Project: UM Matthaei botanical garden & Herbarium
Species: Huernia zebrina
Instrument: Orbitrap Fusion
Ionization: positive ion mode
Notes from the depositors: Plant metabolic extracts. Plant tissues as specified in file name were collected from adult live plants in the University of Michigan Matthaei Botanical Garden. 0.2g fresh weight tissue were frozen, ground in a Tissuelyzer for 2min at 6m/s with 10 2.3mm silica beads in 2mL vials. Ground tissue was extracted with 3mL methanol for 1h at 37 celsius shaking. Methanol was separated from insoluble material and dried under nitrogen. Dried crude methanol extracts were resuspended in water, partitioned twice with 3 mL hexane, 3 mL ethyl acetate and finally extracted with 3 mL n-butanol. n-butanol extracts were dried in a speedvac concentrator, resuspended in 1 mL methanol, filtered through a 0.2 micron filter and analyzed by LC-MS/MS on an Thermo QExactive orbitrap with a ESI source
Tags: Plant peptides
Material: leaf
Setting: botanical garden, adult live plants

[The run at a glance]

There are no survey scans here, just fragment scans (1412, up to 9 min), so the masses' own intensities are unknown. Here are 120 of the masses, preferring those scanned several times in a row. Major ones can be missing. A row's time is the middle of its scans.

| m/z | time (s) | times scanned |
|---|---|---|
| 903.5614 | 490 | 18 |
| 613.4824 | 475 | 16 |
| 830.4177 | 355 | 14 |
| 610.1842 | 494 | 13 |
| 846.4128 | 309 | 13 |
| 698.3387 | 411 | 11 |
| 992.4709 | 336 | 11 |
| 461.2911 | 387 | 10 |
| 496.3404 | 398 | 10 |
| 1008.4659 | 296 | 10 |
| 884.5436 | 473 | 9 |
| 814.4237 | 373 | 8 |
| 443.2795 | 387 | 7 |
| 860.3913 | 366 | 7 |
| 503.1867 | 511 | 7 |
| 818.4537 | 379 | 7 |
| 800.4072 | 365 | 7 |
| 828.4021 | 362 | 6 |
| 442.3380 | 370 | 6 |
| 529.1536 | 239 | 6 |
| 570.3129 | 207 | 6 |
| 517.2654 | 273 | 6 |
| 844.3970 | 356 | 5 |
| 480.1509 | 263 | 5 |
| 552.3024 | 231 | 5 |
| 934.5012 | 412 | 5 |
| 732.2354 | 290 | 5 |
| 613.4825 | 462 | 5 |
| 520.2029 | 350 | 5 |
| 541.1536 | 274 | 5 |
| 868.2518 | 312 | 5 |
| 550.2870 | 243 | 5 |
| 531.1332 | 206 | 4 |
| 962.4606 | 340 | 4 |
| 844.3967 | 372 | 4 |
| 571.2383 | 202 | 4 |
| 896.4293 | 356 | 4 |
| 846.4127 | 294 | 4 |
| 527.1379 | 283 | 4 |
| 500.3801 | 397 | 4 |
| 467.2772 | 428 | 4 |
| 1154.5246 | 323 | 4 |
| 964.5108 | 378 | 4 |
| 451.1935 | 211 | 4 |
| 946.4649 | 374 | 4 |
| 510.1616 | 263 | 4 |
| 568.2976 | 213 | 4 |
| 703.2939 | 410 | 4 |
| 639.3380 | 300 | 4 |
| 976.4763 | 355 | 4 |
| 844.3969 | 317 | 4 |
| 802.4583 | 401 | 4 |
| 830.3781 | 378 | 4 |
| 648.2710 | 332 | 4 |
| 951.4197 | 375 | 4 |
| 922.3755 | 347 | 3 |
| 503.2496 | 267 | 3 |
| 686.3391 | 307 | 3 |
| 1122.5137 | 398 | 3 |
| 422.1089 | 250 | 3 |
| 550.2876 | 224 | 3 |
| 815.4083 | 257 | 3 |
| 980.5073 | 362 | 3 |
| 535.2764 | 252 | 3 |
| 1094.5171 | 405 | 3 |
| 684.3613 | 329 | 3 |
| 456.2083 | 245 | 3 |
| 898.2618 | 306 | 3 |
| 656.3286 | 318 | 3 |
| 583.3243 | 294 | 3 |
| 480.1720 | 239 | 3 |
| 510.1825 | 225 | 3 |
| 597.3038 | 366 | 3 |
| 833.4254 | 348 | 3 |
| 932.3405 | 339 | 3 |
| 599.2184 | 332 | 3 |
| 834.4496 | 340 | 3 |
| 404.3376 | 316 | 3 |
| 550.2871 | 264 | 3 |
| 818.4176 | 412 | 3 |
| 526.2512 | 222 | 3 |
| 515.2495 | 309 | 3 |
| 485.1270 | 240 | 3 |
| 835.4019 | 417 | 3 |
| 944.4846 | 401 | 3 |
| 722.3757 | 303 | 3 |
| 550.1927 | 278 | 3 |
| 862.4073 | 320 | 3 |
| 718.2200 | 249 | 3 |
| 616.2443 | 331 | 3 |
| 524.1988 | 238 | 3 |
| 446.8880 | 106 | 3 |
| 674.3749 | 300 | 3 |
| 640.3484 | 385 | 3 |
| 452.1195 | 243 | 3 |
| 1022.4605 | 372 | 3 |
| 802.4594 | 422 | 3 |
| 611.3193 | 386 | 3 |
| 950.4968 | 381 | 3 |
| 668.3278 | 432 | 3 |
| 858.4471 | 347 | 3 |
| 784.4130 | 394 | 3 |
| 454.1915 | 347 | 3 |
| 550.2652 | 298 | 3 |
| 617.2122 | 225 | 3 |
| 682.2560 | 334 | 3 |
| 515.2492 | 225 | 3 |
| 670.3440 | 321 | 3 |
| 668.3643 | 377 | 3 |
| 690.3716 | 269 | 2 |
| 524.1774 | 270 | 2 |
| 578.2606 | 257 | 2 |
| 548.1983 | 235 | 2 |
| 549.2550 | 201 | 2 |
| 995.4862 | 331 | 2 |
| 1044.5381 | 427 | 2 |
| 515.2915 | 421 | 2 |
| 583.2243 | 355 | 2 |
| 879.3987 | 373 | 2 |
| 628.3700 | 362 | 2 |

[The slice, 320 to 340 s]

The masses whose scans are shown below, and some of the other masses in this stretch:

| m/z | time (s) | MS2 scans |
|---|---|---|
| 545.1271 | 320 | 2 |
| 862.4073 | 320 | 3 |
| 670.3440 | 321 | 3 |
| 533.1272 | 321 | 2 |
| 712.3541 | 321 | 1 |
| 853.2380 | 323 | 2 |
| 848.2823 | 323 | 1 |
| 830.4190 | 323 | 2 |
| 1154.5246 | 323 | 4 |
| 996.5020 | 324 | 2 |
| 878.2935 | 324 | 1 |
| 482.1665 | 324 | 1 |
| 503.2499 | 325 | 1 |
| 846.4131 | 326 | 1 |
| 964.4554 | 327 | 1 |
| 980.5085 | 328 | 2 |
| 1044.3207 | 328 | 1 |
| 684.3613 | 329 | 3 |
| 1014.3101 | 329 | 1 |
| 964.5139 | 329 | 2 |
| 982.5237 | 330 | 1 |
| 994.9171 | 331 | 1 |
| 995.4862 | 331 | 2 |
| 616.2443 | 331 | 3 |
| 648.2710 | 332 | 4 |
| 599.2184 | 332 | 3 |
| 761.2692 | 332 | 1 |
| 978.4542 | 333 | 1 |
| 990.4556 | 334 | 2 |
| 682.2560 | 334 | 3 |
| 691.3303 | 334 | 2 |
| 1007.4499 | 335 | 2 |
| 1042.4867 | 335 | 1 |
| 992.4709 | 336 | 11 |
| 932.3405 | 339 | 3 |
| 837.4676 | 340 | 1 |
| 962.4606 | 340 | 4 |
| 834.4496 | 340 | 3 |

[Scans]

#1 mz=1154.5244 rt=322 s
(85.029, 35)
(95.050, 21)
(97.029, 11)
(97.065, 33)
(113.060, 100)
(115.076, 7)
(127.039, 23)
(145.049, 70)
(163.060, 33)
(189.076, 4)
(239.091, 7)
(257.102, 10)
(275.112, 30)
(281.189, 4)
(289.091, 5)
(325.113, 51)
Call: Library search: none. No confident formula. Small ions: 113.060 C6H9O2+, 97.065 C6H9O+, 97.029 C5H5O2+, 95.050 C6H7O+, 85.029 C4H5O2+.

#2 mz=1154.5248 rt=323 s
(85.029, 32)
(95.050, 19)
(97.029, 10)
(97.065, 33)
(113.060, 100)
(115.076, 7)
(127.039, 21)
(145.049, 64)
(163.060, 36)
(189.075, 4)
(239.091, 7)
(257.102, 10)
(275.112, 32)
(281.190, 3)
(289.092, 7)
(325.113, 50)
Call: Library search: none. No confident formula. Small ions: 113.060 C6H9O2+, 97.065 C6H9O+, 97.029 C5H5O2+, 95.050 C6H7O+, 85.029 C4H5O2+.

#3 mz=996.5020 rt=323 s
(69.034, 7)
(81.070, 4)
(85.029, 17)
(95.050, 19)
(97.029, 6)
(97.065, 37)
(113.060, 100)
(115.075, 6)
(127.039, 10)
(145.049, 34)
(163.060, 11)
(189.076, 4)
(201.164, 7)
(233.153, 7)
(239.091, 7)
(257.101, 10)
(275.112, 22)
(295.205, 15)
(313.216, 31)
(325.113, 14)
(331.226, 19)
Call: Ion C46H78NO22+, likely [M+NH4]+ of C46H74O22; structure open. Class: Steroids and steroid derivatives.

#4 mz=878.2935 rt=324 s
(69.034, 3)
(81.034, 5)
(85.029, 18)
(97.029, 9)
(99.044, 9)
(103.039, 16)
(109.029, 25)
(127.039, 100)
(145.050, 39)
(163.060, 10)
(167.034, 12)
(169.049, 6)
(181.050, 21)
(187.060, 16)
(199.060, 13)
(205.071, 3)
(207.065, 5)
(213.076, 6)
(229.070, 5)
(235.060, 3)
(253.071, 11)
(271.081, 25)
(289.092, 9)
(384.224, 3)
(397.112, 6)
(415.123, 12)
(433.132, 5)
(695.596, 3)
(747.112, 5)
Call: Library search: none. No confident formula. Small ions: 109.029 C6H5O2+, 103.039 C4H7O3+, 99.044 C5H7O2+, 97.029 C5H5O2+, 85.029 C4H5O2+.

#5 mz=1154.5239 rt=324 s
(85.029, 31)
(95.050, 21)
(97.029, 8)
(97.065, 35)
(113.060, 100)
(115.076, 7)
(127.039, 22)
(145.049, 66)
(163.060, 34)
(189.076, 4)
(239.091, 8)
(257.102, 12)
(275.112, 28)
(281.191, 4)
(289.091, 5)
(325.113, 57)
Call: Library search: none. No confident formula. Small ions: 113.060 C6H9O2+, 97.065 C6H9O+, 97.029 C5H5O2+, 95.050 C6H7O+, 85.029 C4H5O2+.

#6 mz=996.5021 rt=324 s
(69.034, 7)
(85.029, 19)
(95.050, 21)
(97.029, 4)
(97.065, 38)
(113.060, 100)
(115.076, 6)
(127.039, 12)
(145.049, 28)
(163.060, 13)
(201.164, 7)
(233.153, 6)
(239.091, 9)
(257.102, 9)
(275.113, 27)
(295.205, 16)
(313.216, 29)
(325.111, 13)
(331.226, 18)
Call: Ion C46H78NO22+, likely [M+NH4]+ of C46H74O22; structure open. Class: Steroids and steroid derivatives.

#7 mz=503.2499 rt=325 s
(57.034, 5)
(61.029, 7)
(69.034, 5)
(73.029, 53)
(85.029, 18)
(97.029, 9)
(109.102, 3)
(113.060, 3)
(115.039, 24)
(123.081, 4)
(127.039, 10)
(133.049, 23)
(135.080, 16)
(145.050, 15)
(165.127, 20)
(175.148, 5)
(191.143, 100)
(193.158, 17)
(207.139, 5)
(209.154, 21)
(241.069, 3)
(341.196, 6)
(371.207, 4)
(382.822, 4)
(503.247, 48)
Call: Composition C24H39O11+; not identified further.

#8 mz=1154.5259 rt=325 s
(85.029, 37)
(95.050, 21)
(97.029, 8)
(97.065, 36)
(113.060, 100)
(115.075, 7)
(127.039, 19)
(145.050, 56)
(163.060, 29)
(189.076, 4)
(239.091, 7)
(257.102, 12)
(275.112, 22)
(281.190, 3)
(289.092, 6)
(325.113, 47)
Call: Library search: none. No confident formula. Small ions: 113.060 C6H9O2+, 97.065 C6H9O+, 97.029 C5H5O2+, 95.050 C6H7O+, 85.029 C4H5O2+.

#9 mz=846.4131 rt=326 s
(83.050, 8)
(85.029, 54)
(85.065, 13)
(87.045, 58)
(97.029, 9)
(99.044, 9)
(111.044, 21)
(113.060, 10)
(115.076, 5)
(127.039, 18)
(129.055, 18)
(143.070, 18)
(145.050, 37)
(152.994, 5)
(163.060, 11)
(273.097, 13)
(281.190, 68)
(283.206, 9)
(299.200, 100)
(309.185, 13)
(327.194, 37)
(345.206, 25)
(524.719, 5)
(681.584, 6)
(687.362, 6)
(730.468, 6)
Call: Ion C40H64NO18+, likely [M+NH4]+ of C40H60O18; structure open. Class: Steroids and steroid derivatives.

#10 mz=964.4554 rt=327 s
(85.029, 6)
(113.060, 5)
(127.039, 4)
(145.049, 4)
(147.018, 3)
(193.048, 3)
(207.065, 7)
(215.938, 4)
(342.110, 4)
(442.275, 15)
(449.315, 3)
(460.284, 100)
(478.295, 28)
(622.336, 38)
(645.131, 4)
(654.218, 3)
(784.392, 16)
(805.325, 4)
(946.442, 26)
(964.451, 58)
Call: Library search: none. No confident formula. Mass differences fit C6H12O6 to 784.392. Small ions: 85.029 C4H5O2+.

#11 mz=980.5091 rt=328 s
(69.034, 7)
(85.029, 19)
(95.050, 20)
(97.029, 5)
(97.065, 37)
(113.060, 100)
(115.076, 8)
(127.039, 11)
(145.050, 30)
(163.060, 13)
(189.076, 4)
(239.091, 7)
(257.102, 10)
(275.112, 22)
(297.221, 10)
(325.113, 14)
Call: Ion formula probably C46H78NO21+.

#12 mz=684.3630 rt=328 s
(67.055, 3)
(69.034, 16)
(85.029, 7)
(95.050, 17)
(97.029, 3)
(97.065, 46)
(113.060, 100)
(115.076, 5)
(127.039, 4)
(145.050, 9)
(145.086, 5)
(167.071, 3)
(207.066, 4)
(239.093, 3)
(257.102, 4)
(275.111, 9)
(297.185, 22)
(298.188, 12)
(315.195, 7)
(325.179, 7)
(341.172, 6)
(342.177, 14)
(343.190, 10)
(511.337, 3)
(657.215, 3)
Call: Assigned ions: 297.185 C20H25O2+, 113.060 C6H9O2+, 97.065 C6H9O+, 95.050 C6H7O+. Level 3: related to the [M+NH4]+ ion of Strophanthin K, COC1CC(OC2CCC3(C=O)C4CCC5(C)C(C6=CC(=O)OC6)CCC5(O)C4CCC3(O)C2)OC(C)C1OC1OC(CO)C(O)C(O)C1O, with -C2H4O (-44.0262 Da). Formula C34H50O13, [M+NH4]+. The scaffold is a hypothesis.

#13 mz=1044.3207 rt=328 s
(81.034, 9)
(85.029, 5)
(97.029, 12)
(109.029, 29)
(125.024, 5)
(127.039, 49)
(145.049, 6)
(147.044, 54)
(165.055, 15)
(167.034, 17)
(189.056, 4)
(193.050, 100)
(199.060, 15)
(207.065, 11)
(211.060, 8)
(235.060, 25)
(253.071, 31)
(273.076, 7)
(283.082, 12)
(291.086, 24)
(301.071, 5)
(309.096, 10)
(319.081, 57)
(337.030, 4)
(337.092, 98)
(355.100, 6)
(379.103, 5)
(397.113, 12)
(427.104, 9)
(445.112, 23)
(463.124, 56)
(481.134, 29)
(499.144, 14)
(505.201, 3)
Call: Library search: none. No confident formula. Small ions: 125.024 C6H5O3+, 109.029 C6H5O2+, 97.029 C5H5O2+, 85.029 C4H5O2+, 81.034 C5H5O+.

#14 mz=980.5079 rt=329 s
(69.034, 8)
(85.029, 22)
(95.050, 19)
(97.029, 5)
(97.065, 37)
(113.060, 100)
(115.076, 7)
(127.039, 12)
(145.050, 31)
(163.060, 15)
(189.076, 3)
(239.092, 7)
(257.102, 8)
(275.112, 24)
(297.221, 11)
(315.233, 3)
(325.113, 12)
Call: Fragment formulas: 113.060 C6H9O2+, 97.065 C6H9O+. Ion formula probably C46H78NO21+.

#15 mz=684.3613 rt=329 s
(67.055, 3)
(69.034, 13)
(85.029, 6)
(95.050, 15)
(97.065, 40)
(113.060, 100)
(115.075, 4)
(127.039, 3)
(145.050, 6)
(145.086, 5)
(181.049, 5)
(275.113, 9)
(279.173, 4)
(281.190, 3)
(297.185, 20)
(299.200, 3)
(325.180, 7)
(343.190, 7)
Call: Assigned ions: 297.185 C20H25O2+, 275.113 C12H19O7+, 113.060 C6H9O2+, 97.065 C6H9O+, 95.050 C6H7O+, 69.034 C4H5O+. Level 3: related to the [M+NH4]+ ion of Strophanthin K, COC1CC(OC2CCC3(C=O)C4CCC5(C)C(C6=CC(=O)OC6)CCC5(O)C4CCC3(O)C2)OC(C)C1OC1OC(CO)C(O)C(O)C1O, with -C2H4O (-44.0262 Da). Formula C34H50O13, [M+NH4]+. The formula is firmer than the structure.

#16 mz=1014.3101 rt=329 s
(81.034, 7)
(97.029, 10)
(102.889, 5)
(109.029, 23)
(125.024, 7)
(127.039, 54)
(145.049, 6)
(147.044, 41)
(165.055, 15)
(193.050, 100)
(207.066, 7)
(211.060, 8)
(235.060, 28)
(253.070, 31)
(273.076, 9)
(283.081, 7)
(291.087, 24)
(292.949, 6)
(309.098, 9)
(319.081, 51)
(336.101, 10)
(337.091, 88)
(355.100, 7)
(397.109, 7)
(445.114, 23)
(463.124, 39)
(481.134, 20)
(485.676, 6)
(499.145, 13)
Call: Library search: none. No confident formula. Small ions: 125.024 C6H5O3+, 109.029 C6H5O2+, 97.029 C5H5O2+, 81.034 C5H5O+.

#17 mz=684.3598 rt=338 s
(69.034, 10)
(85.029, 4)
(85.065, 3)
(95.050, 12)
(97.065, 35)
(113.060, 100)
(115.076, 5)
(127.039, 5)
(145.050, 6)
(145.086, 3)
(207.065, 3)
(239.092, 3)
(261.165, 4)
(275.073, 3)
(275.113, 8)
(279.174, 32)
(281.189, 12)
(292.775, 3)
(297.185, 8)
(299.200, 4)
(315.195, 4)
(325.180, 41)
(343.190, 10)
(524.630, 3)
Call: Fragment formulas: 325.180 C21H25O3+, 113.060 C6H9O2+, 97.065 C6H9O+. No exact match. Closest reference: Strophanthin K, COC1CC(OC2CCC3(C=O)C4CCC5(C)C(C6=CC(=O)OC6)CCC5(O)C4CCC3(O)C2)OC(C)C1OC1OC(CO)C(O)C(O)C1O ([M+NH4]+ 728.3852), shifted by -44.0262 (-C2H4O). Ion C34H54NO13+, neutral C34H50O13. The scaffold is a hypothesis.

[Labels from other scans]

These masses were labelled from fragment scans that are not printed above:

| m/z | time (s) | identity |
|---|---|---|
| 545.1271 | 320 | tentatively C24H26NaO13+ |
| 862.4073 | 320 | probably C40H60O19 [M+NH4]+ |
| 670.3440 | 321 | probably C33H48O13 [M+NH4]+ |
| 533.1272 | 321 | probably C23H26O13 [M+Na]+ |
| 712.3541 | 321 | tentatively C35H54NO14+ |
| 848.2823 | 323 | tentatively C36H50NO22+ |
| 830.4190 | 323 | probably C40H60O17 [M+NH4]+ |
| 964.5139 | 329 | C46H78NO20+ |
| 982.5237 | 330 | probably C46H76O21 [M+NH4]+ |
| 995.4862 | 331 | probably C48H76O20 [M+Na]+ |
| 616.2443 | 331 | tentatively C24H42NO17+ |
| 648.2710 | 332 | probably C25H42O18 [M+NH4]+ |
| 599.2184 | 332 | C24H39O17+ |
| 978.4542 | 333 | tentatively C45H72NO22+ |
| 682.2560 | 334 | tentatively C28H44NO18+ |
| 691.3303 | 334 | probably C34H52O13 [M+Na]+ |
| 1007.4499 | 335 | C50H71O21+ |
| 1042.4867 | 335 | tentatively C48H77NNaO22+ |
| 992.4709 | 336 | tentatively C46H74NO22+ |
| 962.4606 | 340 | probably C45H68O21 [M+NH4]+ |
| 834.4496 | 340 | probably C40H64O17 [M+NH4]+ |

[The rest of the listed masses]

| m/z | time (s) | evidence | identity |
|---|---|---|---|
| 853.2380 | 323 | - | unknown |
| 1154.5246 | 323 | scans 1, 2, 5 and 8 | unknown |
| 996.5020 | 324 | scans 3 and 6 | probably C46H74O22 [M+NH4]+ |
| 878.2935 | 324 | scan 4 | unknown |
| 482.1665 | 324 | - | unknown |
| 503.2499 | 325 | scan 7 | C24H39O11+ |
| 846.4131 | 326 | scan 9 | probably C40H60O18 [M+NH4]+ |
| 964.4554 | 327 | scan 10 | unknown |
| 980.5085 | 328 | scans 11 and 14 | tentatively C46H78NO21+ |
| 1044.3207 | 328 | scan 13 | unknown |
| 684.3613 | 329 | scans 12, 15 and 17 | probably C34H50O13 [M+NH4]+ |
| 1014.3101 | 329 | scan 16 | unknown |
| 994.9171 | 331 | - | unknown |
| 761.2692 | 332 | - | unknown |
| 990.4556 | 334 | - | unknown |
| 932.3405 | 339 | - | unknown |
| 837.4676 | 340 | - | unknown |